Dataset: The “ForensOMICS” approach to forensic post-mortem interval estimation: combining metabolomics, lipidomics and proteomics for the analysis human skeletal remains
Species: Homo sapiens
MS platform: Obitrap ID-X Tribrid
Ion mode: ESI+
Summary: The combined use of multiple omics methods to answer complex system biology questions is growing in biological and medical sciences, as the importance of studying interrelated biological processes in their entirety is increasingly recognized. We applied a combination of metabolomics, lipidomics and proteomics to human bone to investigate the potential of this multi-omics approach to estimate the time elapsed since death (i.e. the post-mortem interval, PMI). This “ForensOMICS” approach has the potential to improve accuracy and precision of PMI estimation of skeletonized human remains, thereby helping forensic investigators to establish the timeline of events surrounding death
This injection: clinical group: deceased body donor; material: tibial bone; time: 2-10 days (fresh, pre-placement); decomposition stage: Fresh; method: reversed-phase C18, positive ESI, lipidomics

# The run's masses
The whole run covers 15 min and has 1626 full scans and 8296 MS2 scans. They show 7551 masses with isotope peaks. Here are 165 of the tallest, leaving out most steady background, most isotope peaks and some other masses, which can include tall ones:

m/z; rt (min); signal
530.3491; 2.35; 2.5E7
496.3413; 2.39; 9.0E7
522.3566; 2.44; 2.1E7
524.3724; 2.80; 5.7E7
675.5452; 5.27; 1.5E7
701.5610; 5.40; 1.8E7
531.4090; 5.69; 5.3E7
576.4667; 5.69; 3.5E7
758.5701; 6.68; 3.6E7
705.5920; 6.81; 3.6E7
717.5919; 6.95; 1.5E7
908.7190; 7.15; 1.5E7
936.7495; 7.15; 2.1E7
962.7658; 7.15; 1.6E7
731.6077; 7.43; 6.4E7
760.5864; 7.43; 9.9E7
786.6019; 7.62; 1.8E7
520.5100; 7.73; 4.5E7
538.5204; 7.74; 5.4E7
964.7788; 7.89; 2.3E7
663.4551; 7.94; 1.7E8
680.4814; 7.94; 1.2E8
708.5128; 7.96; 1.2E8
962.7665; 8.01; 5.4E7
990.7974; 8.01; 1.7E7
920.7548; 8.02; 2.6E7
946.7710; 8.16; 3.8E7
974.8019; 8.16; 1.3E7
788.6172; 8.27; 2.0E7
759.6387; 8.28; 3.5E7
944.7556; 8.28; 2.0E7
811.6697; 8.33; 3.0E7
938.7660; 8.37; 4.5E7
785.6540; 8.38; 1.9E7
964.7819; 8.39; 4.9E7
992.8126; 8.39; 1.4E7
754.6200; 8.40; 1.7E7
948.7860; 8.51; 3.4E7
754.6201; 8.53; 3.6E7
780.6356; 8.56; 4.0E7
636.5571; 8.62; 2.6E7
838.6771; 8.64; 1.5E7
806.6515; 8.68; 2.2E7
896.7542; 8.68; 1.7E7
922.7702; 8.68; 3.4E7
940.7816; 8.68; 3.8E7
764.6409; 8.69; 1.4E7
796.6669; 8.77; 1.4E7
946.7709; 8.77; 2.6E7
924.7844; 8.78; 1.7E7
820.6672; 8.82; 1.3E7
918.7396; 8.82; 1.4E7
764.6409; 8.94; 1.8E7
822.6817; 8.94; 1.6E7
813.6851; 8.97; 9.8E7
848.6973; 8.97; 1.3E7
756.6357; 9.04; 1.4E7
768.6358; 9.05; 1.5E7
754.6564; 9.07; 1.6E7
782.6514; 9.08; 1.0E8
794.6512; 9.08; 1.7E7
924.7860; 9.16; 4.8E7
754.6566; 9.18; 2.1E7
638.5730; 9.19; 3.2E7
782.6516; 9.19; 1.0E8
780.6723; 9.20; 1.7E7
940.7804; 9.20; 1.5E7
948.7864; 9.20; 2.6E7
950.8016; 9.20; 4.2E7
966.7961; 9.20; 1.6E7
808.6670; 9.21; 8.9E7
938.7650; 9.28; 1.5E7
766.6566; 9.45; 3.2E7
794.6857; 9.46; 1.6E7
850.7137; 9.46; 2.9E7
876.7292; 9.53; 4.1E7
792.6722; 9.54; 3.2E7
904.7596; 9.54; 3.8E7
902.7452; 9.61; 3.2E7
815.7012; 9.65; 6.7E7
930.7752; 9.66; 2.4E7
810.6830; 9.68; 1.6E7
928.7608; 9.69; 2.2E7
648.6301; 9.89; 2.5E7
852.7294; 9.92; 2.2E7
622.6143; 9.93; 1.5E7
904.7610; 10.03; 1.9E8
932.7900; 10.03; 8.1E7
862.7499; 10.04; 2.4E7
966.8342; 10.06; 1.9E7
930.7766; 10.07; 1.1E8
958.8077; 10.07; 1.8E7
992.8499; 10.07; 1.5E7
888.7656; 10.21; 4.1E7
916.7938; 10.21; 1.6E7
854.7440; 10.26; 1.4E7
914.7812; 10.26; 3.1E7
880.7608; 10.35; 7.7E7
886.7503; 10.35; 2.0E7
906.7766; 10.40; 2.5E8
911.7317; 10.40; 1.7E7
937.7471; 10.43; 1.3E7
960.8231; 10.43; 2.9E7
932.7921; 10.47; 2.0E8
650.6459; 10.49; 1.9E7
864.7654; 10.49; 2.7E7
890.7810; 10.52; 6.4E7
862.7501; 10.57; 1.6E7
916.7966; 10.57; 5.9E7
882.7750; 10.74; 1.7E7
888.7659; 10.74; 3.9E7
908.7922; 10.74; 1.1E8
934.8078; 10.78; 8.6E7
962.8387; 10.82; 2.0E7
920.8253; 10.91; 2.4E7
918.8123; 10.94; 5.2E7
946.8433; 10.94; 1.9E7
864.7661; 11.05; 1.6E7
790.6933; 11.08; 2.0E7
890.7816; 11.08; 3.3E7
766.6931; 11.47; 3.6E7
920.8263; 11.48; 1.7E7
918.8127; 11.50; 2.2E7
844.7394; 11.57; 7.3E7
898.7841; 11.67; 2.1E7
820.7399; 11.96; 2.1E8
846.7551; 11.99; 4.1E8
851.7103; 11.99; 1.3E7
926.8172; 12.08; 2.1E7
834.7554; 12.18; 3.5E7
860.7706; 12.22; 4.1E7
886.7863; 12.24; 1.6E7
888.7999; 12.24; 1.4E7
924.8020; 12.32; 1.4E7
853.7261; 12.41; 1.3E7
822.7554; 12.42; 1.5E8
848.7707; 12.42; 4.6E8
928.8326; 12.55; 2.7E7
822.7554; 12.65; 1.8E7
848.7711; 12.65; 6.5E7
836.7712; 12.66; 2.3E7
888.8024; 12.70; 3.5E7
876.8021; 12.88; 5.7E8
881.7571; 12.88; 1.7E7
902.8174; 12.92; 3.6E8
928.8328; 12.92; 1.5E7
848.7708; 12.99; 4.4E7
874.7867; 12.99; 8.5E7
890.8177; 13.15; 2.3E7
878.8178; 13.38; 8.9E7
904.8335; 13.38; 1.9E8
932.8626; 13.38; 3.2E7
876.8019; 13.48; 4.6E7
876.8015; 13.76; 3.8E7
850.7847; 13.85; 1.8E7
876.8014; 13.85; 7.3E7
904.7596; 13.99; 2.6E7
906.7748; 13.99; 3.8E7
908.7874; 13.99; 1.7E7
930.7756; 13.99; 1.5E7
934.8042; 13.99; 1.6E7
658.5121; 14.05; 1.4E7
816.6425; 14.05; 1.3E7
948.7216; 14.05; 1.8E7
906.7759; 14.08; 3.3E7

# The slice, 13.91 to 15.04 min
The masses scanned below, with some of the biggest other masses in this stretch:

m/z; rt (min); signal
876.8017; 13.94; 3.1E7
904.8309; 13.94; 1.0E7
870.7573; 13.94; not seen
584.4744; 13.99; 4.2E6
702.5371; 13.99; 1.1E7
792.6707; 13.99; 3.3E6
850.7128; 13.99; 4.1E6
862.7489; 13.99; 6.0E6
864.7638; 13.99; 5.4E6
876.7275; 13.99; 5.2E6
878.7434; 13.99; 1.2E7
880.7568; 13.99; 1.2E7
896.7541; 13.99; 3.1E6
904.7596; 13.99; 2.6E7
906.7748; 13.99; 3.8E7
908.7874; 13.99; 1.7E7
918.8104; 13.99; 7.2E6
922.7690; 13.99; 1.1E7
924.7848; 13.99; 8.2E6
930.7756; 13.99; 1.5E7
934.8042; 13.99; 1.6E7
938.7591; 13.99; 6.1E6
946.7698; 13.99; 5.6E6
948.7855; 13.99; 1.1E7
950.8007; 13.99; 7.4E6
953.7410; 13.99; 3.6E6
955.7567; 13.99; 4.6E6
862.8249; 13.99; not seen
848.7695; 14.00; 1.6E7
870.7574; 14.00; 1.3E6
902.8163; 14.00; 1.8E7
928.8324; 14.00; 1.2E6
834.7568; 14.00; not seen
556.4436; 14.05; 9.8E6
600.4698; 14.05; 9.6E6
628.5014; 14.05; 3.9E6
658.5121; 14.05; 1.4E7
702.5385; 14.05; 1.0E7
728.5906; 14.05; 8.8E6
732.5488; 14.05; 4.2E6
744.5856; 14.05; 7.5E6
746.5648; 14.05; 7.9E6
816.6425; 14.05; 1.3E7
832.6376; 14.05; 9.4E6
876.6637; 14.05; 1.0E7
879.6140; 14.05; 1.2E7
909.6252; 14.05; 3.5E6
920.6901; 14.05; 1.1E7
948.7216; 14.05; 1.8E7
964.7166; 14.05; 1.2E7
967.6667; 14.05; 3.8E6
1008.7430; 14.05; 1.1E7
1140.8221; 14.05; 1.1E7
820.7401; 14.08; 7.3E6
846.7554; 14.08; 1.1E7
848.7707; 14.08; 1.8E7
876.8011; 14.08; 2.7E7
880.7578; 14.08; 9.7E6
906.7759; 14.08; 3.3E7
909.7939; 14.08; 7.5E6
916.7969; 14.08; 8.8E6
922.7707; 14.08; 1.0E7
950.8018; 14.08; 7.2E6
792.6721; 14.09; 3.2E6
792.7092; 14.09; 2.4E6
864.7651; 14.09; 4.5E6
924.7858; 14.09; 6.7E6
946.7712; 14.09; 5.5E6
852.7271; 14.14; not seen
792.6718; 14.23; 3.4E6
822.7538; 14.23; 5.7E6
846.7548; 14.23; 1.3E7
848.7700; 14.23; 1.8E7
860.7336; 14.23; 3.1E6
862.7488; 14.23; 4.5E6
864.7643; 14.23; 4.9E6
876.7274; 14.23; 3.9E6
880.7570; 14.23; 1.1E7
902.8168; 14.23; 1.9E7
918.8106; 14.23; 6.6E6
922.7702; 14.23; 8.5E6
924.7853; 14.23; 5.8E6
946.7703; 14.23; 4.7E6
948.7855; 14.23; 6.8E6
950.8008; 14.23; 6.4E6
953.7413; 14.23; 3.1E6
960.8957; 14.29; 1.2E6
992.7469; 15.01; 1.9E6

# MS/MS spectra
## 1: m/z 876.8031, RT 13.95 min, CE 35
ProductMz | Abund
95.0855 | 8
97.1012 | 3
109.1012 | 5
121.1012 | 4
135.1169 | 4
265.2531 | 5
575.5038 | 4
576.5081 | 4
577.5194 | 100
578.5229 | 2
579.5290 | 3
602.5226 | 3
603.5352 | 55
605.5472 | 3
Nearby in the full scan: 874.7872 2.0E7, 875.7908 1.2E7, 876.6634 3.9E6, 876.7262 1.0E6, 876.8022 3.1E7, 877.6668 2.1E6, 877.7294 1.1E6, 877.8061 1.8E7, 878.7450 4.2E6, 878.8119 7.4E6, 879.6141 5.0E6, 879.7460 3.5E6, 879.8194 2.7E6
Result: [M+NH4]+ of TG 52:2, C55H102O6 (rule-based lipid annotation).
Assigned peaks:
95.0855 C7H11+
109.1012 C8H13+
265.2531 C18H33O+
575.5038 C37H67O4+
577.5194 C37H69O4+
603.5352 C39H71O4+

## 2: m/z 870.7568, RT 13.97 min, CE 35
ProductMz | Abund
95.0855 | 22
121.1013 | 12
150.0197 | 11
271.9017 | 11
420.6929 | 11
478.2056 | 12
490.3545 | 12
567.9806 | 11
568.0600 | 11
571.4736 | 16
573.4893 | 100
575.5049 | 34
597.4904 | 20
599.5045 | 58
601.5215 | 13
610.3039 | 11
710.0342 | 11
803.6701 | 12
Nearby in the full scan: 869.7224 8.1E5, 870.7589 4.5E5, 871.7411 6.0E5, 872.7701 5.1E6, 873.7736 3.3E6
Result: Ion formula probably C55H100NO6+.
Assigned peaks:
95.0855 C7H11+
490.3545 C29H48NO5+
571.4736 C37H63O4+
573.4893 C37H65O4+
575.5049 C37H67O4+
597.4904 C39H65O4+
599.5045 C39H67O4+
601.5215 C39H69O4+

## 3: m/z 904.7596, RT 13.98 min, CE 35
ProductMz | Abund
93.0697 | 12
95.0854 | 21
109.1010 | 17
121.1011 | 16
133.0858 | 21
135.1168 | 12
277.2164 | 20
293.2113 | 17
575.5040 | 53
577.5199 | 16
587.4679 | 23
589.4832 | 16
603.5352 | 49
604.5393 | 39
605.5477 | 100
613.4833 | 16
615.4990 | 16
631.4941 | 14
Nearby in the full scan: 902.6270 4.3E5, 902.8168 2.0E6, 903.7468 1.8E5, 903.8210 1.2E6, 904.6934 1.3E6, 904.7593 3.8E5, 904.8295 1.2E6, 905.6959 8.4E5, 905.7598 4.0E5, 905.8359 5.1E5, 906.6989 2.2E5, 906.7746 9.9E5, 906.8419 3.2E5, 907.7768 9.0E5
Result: Ion formula probably C55H102NO8+. Estimated probability 0.56. The spectrum may be mixed.
Assigned peaks:
93.0697 C7H9+
95.0854 C7H11+
109.1010 C8H13+
277.2164 C18H29O2+
293.2113 C18H29O3+
575.5040 C37H67O4+
577.5199 C37H69O4+
587.4679 C37H63O5+
589.4832 C37H65O5+
603.5352 C39H71O4+
605.5477 C39H73O4+
615.4990 C39H67O5+
631.4941 C39H67O6+

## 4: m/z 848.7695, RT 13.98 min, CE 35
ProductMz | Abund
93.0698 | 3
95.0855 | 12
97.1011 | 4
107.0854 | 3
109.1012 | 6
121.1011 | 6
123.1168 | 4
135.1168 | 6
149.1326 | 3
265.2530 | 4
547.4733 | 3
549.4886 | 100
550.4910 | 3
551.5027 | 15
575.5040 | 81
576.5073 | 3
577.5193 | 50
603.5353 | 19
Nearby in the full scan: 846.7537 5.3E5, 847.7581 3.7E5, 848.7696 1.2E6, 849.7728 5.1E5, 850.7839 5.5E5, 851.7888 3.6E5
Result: triacylglycerol; TG 50:2; C53H98O6; [M+NH4]+.
Assigned peaks:
95.0855 C7H11+
109.1012 C8H13+
123.1168 C9H15+
265.2530 C18H33O+
549.4886 C35H65O4+
551.5027 C35H67O4+
575.5040 C37H67O4+
577.5193 C37H69O4+
603.5353 C39H71O4+

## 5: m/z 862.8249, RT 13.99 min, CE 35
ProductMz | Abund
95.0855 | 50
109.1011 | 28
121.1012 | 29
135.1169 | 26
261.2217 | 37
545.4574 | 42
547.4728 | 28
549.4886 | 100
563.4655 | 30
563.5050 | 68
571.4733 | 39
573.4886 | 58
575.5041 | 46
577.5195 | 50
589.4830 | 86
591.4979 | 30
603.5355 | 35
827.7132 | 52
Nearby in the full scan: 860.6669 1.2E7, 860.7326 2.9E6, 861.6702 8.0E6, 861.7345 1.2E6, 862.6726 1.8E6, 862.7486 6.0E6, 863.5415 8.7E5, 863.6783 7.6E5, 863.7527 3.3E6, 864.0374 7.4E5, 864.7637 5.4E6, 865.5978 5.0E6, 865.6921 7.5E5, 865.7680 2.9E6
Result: Ion C55H108NO5+, likely [M+NH4]+ of C55H104O5; structure open. Estimated probability 0.79. Class: Glycerolipids. This scan alone may not settle the call.
Assigned peaks:
95.0855 C7H11+
109.1011 C8H13+
261.2217 C18H29O+
549.4886 C35H65O4+
563.5050 C36H67O4+
577.5195 C37H69O4+

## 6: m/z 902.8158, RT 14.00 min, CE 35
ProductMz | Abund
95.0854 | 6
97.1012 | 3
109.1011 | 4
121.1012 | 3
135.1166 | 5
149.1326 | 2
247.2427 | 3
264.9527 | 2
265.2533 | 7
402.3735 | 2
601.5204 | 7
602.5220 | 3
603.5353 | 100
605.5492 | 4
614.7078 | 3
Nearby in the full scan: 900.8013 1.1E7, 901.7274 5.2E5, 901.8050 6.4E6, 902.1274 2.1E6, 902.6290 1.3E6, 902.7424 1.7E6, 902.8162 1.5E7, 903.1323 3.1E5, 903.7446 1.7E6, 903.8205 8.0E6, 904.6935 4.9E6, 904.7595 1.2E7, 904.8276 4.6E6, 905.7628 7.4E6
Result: Level 3: TG 54:3 | C57H104O6 | [M+NH4]+.
Assigned peaks:
95.0854 C7H11+
265.2533 C18H33O+
601.5204 C39H69O4+
603.5353 C39H71O4+
605.5492 C39H73O4+

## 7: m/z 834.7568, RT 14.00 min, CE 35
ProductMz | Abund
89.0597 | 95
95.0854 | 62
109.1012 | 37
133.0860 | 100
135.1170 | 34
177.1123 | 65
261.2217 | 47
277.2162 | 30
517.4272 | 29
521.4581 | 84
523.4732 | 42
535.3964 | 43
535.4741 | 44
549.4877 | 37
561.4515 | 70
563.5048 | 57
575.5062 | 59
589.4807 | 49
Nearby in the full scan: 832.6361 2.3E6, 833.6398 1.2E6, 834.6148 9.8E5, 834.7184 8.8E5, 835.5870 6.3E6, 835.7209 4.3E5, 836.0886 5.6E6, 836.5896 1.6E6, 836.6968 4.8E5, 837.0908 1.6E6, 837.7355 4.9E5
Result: triacylglycerol; TG 49:2; C52H96O6; [M+NH4]+.
Assigned peaks:
95.0854 C7H11+
109.1012 C8H13+
261.2217 C18H29O+
277.2162 C18H29O2+
521.4581 C33H61O4+
523.4732 C33H63O4+
535.4741 C34H63O4+
549.4877 C35H65O4+
563.5048 C36H67O4+

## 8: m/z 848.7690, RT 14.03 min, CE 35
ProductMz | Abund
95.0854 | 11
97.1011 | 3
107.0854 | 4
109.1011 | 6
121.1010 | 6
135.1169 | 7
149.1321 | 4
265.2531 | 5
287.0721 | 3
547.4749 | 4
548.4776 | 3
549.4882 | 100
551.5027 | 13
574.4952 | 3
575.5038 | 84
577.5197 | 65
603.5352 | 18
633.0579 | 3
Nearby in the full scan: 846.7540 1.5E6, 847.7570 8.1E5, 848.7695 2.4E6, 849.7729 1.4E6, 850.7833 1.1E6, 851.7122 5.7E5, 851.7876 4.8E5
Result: Lipid: TG 50:2 (C53H98O6, [M+NH4]+). Sum composition; the individual chains are not resolved.
Assigned peaks:
95.0854 C7H11+
109.1011 C8H13+
265.2531 C18H33O+
549.4882 C35H65O4+
551.5027 C35H67O4+
575.5038 C37H67O4+
577.5197 C37H69O4+
603.5352 C39H71O4+

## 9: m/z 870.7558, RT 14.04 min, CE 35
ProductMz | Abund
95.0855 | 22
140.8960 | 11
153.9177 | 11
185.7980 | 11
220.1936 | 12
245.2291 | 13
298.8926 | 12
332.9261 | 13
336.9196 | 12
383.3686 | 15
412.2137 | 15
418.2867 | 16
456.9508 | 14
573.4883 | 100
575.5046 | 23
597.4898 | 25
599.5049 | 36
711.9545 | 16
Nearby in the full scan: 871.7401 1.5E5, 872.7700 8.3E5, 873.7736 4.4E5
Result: Level 3: TG 52:5 | C55H96O6 | [M+NH4]+. Only the total of carbons and double bonds is known.
Assigned peaks:
95.0855 C7H11+
383.3686 C28H47+
418.2867 C29H38O2+•
573.4883 C37H65O4+
575.5046 C37H67O4+
597.4898 C39H65O4+
599.5049 C39H67O4+

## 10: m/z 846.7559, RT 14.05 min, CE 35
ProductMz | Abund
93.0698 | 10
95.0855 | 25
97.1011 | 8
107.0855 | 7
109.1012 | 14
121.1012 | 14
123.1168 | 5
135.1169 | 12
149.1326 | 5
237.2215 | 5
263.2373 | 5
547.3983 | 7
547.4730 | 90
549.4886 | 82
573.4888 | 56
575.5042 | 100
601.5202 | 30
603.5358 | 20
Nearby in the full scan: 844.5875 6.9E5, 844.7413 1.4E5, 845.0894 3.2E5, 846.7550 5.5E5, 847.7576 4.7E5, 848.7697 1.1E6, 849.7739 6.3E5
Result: [M+NH4]+ of TG 50:3, C53H96O6 (rule-based lipid annotation).
Assigned peaks:
93.0698 C7H9+
95.0855 C7H11+
97.1011 C7H13+
107.0855 C8H11+
109.1012 C8H13+
123.1168 C9H15+
149.1326 C11H17+
237.2215 C16H29O+
263.2373 C18H31O+
547.4730 C35H63O4+
549.4886 C35H65O4+
573.4888 C37H65O4+
575.5042 C37H67O4+
601.5202 C39H69O4+
603.5358 C39H71O4+

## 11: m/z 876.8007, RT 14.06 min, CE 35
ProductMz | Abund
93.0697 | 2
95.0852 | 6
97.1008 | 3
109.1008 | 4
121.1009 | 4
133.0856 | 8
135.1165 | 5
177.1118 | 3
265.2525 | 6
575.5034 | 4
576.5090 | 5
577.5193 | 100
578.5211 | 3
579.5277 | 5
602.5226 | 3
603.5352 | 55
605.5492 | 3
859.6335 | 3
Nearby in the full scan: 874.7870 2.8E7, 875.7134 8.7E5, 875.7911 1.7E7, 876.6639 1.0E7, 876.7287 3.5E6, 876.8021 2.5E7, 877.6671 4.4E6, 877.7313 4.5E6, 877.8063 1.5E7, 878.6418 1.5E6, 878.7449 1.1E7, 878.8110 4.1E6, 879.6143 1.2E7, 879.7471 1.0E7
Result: [M+NH4]+ of TG 52:2, C55H102O6 (rule-based lipid annotation).
Assigned peaks:
95.0852 C7H11+
265.2525 C18H33O+
575.5034 C37H67O4+
577.5193 C37H69O4+
603.5352 C39H71O4+

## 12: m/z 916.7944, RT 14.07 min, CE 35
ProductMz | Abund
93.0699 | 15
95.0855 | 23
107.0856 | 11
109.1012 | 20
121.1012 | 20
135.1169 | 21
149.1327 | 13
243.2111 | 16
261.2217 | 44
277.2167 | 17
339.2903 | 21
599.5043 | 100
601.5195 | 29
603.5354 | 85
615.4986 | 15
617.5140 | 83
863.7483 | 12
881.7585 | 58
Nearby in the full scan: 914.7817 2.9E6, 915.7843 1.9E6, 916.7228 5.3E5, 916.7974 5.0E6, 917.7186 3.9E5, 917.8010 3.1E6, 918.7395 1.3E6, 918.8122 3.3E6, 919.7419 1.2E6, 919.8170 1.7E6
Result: [M+NH4]+ of C57H102O7. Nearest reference: TG 54:4;O; the fit is partial.
Assigned peaks:
149.1327 C11H17+
243.2111 C18H27+
261.2217 C18H29O+
339.2903 C21H39O3+
599.5043 C39H67O4+
601.5195 C39H69O4+
863.7483 C57H99O5+ (2 H2O + NH3 lost)
881.7585 C57H101O6+ (H2O + NH3 lost)

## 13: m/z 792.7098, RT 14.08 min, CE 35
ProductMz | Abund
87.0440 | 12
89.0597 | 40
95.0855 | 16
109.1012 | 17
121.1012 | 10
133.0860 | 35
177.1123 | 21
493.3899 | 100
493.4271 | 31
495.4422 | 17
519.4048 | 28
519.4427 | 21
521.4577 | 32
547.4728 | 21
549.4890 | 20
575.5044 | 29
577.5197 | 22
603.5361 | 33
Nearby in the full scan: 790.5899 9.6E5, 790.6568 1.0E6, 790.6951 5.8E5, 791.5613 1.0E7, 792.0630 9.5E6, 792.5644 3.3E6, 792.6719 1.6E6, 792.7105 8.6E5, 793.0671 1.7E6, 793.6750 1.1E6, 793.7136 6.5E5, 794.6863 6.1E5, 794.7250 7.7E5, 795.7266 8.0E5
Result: Ion formula probably C49H94NO6+.
Assigned peaks:
87.0440 C4H7O2+
95.0855 C7H11+
109.1012 C8H13+
493.3899 C30H53O5+
493.4271 C31H57O4+
495.4422 C31H59O4+
519.4427 C33H59O4+
521.4577 C33H61O4+
547.4728 C35H63O4+
549.4890 C35H65O4+
575.5044 C37H67O4+
577.5197 C37H69O4+
603.5361 C39H71O4+

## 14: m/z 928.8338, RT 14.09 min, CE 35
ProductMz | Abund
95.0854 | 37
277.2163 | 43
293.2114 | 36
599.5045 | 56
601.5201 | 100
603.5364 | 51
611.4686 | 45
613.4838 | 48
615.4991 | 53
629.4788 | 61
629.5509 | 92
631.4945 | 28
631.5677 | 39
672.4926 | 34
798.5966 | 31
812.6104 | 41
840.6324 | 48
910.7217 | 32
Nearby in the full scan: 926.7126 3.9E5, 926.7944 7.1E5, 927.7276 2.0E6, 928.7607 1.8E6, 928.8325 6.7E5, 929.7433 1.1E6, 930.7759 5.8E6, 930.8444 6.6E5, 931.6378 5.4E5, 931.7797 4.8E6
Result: Ion C59H110NO6+, likely [M+NH4]+ of C59H106O6; structure open. Estimated probability 0.99. Class: Glycerolipids.
Assigned peaks:
95.0854 C7H11+
277.2163 C18H29O2+
293.2114 C18H29O3+
599.5045 C39H67O4+
601.5201 C39H69O4+
603.5364 C39H71O4+
615.4991 C39H67O5+
629.5509 C41H73O4+
631.4945 C39H67O6+
631.5677 C41H75O4+

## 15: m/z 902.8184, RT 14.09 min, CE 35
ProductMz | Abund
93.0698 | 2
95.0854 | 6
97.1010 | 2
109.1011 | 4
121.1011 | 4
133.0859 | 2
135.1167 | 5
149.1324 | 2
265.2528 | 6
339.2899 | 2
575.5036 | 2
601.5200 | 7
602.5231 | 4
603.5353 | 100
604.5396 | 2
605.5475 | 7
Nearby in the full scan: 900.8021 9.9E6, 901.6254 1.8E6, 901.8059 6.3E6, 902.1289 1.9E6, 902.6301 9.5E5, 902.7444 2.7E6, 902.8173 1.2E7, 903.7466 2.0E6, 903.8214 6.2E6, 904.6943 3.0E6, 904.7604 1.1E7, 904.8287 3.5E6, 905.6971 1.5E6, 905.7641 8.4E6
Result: Lipid: TG 54:3 (C57H104O6, [M+NH4]+).
Assigned peaks:
95.0854 C7H11+
265.2528 C18H33O+
601.5200 C39H69O4+
603.5353 C39H71O4+
605.5475 C39H73O4+

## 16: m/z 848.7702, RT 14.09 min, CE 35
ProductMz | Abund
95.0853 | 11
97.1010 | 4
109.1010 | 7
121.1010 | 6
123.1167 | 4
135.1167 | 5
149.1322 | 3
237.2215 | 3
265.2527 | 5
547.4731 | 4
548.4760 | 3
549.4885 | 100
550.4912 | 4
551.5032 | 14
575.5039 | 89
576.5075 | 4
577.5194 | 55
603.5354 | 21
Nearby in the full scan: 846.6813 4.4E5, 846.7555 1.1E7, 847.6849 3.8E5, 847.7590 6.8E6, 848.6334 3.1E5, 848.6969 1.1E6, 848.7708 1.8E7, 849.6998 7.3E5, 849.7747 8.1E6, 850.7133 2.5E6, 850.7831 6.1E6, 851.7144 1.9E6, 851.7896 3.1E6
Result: [M+NH4]+ of TG 50:2, C53H98O6 (rule-based lipid annotation).
Assigned peaks:
95.0853 C7H11+
97.1010 C7H13+
109.1010 C8H13+
265.2527 C18H33O+
547.4731 C35H63O4+
549.4885 C35H65O4+
551.5032 C35H67O4+
575.5039 C37H67O4+
577.5194 C37H69O4+
603.5354 C39H71O4+

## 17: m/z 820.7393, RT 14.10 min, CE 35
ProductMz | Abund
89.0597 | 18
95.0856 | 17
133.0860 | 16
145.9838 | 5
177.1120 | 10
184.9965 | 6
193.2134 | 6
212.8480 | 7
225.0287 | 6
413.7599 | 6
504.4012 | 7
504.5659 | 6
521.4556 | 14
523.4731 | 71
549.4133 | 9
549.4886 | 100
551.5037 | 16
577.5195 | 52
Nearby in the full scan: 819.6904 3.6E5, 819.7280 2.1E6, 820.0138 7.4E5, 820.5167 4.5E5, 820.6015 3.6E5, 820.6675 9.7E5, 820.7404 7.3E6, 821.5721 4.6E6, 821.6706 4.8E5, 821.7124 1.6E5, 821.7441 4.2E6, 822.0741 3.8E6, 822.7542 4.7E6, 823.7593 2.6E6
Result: Ion formula probably C51H98NO6+.
Assigned peaks:
95.0856 C7H11+
521.4556 C33H61O4+
523.4731 C33H63O4+
549.4886 C35H65O4+
551.5037 C35H67O4+
577.5195 C37H69O4+

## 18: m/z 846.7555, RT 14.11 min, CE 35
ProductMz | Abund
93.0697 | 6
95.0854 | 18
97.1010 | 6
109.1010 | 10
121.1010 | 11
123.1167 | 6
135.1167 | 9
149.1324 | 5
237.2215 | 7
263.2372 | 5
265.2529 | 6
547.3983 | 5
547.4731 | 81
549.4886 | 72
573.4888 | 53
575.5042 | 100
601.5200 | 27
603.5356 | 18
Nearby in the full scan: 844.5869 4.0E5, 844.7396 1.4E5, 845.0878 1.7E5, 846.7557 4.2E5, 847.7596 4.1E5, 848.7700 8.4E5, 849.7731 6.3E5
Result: triacylglycerol; TG 50:3; C53H96O6; [M+NH4]+.
Assigned peaks:
93.0697 C7H9+
95.0854 C7H11+
97.1010 C7H13+
109.1010 C8H13+
123.1167 C9H15+
149.1324 C11H17+
237.2215 C16H29O+
263.2372 C18H31O+
265.2529 C18H33O+
547.4731 C35H63O4+
549.4886 C35H65O4+
573.4888 C37H65O4+
575.5042 C37H67O4+
601.5200 C39H69O4+
603.5356 C39H71O4+

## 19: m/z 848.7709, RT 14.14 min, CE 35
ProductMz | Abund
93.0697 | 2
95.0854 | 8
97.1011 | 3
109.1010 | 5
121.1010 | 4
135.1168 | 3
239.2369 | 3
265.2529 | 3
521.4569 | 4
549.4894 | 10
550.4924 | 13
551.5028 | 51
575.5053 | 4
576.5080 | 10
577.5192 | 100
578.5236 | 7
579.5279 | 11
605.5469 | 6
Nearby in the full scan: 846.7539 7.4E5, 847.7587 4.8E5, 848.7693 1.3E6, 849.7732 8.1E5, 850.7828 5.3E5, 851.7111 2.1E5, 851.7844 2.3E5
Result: Lipid: TG 50:2 (C53H98O6, [M+NH4]+).
Assigned peaks:
95.0854 C7H11+
109.1010 C8H13+
549.4894 C35H65O4+
551.5028 C35H67O4+
575.5053 C37H67O4+
577.5192 C37H69O4+

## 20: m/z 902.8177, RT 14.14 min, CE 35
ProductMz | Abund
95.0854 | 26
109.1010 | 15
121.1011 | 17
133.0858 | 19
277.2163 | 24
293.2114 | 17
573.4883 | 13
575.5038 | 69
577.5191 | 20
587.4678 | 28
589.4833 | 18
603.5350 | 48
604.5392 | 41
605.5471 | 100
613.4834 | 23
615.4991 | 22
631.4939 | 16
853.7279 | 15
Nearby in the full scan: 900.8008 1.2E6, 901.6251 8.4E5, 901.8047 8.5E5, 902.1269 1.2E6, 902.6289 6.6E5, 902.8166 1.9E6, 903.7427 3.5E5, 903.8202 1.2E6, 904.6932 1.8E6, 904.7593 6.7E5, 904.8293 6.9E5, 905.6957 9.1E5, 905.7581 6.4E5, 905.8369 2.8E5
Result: [M+NH4]+ of TG 54:3, C57H104O6 (rule-based lipid annotation).
Assigned peaks:
95.0854 C7H11+
109.1010 C8H13+
277.2163 C18H29O2+
293.2114 C18H29O3+
573.4883 C37H65O4+
575.5038 C37H67O4+
577.5191 C37H69O4+
589.4833 C37H65O5+
603.5350 C39H71O4+

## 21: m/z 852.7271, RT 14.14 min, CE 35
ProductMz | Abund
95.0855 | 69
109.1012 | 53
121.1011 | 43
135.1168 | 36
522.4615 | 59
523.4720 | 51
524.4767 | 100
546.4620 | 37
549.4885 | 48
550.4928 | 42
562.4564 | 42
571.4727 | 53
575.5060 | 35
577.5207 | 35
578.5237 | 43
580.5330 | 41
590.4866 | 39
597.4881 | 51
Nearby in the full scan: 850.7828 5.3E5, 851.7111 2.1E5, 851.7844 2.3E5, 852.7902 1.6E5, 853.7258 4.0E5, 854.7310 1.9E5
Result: Small ions: 109.1012 C8H13+, 95.0855 C7H11+.

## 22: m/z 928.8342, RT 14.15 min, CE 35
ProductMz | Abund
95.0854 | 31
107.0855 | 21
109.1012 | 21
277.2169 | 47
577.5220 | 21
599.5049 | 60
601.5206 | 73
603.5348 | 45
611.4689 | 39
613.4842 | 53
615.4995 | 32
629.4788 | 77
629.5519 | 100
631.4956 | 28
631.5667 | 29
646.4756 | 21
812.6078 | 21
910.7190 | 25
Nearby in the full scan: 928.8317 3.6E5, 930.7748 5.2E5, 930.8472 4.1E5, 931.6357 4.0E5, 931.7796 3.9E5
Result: Level 3: TG 56:4 | C59H106O6 | [M+NH4]+. Sum composition; the individual chains are not resolved.
Assigned peaks:
95.0854 C7H11+
107.0855 C8H11+
109.1012 C8H13+
277.2169 C18H29O2+
599.5049 C39H67O4+
601.5206 C39H69O4+
603.5348 C39H71O4+
615.4995 C39H67O5+
629.5519 C41H73O4+
631.4956 C39H67O6+
631.5667 C41H75O4+

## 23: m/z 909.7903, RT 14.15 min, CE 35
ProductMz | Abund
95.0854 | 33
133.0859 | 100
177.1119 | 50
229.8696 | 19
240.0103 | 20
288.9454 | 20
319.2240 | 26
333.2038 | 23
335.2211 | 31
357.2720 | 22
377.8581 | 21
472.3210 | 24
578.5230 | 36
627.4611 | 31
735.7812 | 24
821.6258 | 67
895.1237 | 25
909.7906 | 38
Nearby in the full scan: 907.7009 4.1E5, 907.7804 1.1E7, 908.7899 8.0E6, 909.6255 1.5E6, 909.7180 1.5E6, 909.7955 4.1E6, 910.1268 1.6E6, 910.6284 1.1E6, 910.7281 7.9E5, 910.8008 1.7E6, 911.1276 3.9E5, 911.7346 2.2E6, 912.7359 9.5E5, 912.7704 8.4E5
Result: Ion formula probably C57H106NaO6+. The spectrum may be mixed.
Assigned peaks:
95.0854 C7H11+
319.2240 C18H32NaO3+
333.2038 C18H30NaO4+
335.2211 C20H31O4+
627.4611 C37H64NaO6+
909.7906 C57H106NaO6+ precursor

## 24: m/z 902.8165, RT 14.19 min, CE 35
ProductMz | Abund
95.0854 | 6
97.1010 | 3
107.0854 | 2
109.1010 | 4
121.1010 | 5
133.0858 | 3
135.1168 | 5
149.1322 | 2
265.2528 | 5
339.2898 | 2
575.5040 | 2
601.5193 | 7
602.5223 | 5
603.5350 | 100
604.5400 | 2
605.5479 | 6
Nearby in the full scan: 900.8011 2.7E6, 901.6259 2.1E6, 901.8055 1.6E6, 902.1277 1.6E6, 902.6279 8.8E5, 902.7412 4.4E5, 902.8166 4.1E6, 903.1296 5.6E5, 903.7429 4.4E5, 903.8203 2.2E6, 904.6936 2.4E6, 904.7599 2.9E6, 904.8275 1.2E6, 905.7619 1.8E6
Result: Level 3: TG 54:3 | C57H104O6 | [M+NH4]+.
Assigned peaks:
95.0854 C7H11+
265.2528 C18H33O+
601.5193 C39H69O4+
603.5350 C39H71O4+
605.5479 C39H73O4+

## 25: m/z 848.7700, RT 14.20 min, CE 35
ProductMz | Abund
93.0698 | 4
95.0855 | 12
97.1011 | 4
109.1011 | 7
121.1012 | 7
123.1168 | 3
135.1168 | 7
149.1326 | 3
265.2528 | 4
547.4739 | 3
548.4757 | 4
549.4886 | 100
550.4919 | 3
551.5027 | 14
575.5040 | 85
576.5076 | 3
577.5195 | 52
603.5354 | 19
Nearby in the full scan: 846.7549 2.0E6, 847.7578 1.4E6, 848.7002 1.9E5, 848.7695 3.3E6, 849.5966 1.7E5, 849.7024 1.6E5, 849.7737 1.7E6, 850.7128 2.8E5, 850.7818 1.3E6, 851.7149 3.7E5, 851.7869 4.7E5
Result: triacylglycerol; TG 50:2; C53H98O6; [M+NH4]+. Sum composition; the individual chains are not resolved.
Assigned peaks:
93.0698 C7H9+
95.0855 C7H11+
97.1011 C7H13+
109.1011 C8H13+
265.2528 C18H33O+
549.4886 C35H65O4+
551.5027 C35H67O4+
575.5040 C37H67O4+
577.5195 C37H69O4+
603.5354 C39H71O4+

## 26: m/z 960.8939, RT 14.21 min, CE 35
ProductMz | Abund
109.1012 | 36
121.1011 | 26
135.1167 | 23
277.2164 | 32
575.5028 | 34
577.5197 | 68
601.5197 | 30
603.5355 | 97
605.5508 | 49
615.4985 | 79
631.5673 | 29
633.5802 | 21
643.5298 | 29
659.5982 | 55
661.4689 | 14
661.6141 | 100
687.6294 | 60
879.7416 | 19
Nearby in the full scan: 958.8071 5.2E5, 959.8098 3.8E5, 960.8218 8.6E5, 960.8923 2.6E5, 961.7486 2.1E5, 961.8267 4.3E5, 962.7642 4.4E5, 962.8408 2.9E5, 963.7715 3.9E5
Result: Ion formula probably C61H118NO6+.
Assigned peaks:
109.1012 C8H13+
277.2164 C18H29O2+
575.5028 C37H67O4+
577.5197 C37H69O4+
603.5355 C39H71O4+
605.5508 C39H73O4+
631.5673 C41H75O4+
633.5802 C41H77O4+
659.5982 C43H79O4+
661.6141 C43H81O4+
687.6294 C45H83O4+

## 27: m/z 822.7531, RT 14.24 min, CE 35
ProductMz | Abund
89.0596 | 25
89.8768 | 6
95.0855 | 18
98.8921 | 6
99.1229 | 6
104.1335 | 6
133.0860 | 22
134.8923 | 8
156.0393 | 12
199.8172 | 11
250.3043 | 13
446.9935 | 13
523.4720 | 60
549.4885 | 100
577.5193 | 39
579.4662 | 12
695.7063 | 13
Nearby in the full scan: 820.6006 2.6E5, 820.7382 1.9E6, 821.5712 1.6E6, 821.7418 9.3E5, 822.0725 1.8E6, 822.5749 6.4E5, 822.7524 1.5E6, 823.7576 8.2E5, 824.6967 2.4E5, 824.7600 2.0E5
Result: [M+NH4]+ of TG 48:1, C51H96O6 (rule-based lipid annotation).
Assigned peaks:
95.0855 C7H11+
523.4720 C33H63O4+
549.4885 C35H65O4+
577.5193 C37H69O4+
695.7063 C49H91O+

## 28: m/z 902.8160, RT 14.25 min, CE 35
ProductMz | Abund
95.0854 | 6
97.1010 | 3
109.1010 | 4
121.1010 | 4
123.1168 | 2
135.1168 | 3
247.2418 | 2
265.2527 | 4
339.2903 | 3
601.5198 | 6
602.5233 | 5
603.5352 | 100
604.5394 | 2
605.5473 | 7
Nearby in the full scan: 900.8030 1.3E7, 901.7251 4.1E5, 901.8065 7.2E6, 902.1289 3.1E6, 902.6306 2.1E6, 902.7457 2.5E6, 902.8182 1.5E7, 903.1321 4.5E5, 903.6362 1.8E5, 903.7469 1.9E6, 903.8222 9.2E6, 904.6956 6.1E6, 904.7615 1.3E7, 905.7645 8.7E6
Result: Level 3: TG 54:3 | C57H104O6 | [M+NH4]+.
Assigned peaks:
95.0854 C7H11+
265.2527 C18H33O+
601.5198 C39H69O4+
603.5352 C39H71O4+

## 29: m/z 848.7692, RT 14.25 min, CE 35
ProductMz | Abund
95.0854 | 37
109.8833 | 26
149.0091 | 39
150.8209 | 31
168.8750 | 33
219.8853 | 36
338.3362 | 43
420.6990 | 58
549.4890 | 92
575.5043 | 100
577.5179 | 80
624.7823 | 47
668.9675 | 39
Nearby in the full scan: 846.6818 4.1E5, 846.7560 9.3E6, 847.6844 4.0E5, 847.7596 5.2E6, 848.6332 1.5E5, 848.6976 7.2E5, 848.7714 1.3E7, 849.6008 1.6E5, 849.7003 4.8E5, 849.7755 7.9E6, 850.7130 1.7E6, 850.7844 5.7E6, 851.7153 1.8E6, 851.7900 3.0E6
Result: Lipid: TG 50:2 (C53H98O6, [M+NH4]+).
Assigned peaks:
95.0854 C7H11+
549.4890 C35H65O4+
575.5043 C37H67O4+
577.5179 C37H69O4+

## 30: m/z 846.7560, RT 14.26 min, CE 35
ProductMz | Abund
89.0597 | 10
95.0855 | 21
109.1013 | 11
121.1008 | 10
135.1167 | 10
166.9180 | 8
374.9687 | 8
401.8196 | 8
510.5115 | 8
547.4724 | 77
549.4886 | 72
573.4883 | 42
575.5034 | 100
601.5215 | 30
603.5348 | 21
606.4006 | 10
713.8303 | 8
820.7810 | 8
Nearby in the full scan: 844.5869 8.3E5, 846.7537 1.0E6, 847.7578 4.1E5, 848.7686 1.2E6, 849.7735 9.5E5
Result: Lipid: TG 50:3 (C53H96O6, [M+NH4]+).
Assigned peaks:
95.0855 C7H11+
109.1013 C8H13+
547.4724 C35H63O4+
549.4886 C35H65O4+
573.4883 C37H65O4+
575.5034 C37H67O4+
601.5215 C39H69O4+
603.5348 C39H71O4+

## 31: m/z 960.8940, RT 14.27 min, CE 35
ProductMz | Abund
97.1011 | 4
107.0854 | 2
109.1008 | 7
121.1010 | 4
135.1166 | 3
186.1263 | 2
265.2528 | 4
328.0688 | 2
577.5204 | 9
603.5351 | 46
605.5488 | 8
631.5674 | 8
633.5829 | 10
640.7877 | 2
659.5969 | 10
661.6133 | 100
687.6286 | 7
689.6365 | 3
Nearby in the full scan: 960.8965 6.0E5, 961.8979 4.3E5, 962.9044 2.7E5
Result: Lipid: TG 58:2 (C61H114O6, [M+NH4]+).
Assigned peaks:
97.1011 C7H13+
109.1008 C8H13+
265.2528 C18H33O+
577.5204 C37H69O4+
603.5351 C39H71O4+
605.5488 C39H73O4+
631.5674 C41H75O4+
633.5829 C41H77O4+
659.5969 C43H79O4+
661.6133 C43H81O4+
687.6286 C45H83O4+

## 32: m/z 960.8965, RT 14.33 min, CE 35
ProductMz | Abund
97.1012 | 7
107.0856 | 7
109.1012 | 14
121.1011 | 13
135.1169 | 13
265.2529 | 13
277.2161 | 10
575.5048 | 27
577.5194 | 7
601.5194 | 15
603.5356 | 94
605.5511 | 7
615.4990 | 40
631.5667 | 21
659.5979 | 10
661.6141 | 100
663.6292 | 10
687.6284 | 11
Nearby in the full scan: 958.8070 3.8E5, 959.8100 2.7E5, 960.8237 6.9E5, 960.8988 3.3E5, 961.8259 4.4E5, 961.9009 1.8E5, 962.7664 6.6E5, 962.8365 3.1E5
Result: Ion formula probably C61H118NO6+.
Assigned peaks:
97.1012 C7H13+
107.0856 C8H11+
109.1012 C8H13+
265.2529 C18H33O+
277.2161 C18H29O2+
575.5048 C37H67O4+
577.5194 C37H69O4+
603.5356 C39H71O4+
605.5511 C39H73O4+
631.5667 C41H75O4+
659.5979 C43H79O4+
661.6141 C43H81O4+
663.6292 C43H83O4+
687.6284 C45H83O4+

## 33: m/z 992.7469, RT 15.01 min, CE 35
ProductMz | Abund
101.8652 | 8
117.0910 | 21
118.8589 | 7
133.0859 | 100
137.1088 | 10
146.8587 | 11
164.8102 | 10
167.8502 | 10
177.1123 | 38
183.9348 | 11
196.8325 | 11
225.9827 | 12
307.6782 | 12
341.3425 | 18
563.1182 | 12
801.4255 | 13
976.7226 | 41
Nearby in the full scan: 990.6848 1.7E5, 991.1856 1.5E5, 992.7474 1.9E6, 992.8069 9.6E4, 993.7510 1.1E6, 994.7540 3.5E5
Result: Tentatively CCCCCCCCCCCCCCCCCCOCCOCCOCCOCCOCCOCCOCCOCCOCCOCCOCCOCCOCCOCCOCCOCCO or a related isomer (C50H102O17, [M+NH4]+). This scan alone may not settle the call. Estimated probability 0.51.
Assigned peaks:
117.0910 C6H13O2+
177.1123 C8H17O4+
225.9827 C4H4NO10+
341.3425 C22H45O2+
Chance of each structure for C50H102O17 [M+NH4]+:
CCCCCCCCCCCCCCCCCCOCCOCCOCCOCCOCCOCCOCCOCCOCCOCCOCCOCCOCCOCCOCCOCCO, p=0.36
CC(C)CCCCCCCCCCCCCCCOCCOCCOCCOCCOCCOCCOCCOCCOCCOCCOCCOCCOCCOCCOCCOCCO, p=0.04
none of these, p=0.60

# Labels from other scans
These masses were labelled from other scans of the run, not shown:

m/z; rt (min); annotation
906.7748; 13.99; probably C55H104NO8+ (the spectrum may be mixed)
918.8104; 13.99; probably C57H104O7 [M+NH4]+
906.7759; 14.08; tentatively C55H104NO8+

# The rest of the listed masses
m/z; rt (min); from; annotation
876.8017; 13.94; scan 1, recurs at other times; TG 52:2, C55H102O6 [M+NH4]+ (perhaps background, or a peak's tail)
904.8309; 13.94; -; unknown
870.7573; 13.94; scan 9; TG 52:5, C55H96O6 [M+NH4]+ (not in the survey scan, so doubtful)
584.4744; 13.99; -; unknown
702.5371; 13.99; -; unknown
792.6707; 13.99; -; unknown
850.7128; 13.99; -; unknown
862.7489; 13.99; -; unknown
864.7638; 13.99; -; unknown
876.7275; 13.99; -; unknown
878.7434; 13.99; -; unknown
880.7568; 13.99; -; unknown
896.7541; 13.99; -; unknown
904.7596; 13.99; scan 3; tentatively C55H102NO8+ (the spectrum may be mixed)
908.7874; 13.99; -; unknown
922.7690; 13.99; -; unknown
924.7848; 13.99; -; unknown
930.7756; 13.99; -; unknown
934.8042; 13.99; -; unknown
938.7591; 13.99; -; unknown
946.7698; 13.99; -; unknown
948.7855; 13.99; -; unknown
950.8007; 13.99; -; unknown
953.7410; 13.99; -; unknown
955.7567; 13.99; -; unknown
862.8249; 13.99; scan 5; probably C55H104O5 [M+NH4]+ (not in the survey scan, so doubtful)
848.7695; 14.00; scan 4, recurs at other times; TG 50:2, C53H98O6 [M+NH4]+ (perhaps background, or a peak's tail)
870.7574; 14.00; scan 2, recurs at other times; tentatively C55H100NO6+ (perhaps background, or a peak's tail)
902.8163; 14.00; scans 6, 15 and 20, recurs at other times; TG 54:3, C57H104O6 [M+NH4]+ (perhaps background, or a peak's tail)
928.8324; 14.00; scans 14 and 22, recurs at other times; TG 56:4, C59H106O6 [M+NH4]+ (perhaps background, or a peak's tail)
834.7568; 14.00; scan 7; TG 49:2, C52H96O6 [M+NH4]+ (not in the survey scan, so doubtful)
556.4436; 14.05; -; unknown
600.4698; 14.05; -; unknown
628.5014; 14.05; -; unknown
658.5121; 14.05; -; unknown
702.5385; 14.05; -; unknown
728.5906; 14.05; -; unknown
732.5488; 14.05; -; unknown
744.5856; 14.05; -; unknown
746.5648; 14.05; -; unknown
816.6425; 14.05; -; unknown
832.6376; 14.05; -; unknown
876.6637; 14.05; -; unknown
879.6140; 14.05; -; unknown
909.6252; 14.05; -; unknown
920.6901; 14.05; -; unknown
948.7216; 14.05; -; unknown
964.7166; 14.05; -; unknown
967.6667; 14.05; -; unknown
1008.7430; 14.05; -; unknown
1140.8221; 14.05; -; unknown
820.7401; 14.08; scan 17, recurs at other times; tentatively C51H98NO6+ (perhaps background, or a peak's tail)
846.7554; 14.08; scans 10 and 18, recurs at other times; TG 50:3, C53H96O6 [M+NH4]+ (perhaps background, or a peak's tail)
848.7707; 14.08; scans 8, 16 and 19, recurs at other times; TG 50:2, C53H98O6 [M+NH4]+ (perhaps background, or a peak's tail)
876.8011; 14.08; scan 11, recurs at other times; TG 52:2, C55H102O6 [M+NH4]+ (perhaps background, or a peak's tail)
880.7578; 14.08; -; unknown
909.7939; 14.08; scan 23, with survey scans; probably an isotope peak of 908.7888, and not the ion that its scan alone suggests
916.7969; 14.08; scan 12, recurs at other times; tentatively TG 54:4;O or an isomer, C57H102O7 [M+NH4]+ (perhaps background, or a peak's tail)
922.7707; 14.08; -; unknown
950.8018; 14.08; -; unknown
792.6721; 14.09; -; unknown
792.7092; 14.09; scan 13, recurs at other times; tentatively C49H94NO6+ (perhaps background, or a peak's tail)
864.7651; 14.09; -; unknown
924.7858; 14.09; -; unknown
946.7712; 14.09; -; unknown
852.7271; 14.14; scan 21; unknown
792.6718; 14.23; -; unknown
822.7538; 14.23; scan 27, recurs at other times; TG 48:1, C51H96O6 [M+NH4]+ (perhaps background, or a peak's tail)
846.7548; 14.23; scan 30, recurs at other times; TG 50:3, C53H96O6 [M+NH4]+ (perhaps background, or a peak's tail)
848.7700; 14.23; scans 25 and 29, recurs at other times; TG 50:2, C53H98O6 [M+NH4]+ (perhaps background, or a peak's tail)
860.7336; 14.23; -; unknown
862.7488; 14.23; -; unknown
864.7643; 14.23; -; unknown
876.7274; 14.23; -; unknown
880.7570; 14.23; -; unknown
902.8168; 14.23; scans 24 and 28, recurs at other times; TG 54:3, C57H104O6 [M+NH4]+ (perhaps background, or a peak's tail)
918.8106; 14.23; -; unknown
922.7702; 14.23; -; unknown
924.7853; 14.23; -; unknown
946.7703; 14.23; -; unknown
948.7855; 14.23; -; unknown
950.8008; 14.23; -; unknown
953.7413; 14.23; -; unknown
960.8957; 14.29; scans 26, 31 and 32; TG 58:2, C61H114O6 [M+NH4]+
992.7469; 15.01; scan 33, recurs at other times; tentatively CCCCCCCCCCCCCCCCCCOCCOCCOCCOCCOCCOCCOCCOCCOCCOCCOCCOCCOCCOCCOCCOCCO or an isomer, C50H102O17 [M+NH4]+, usually a lab contaminant (perhaps background, or a peak's tail)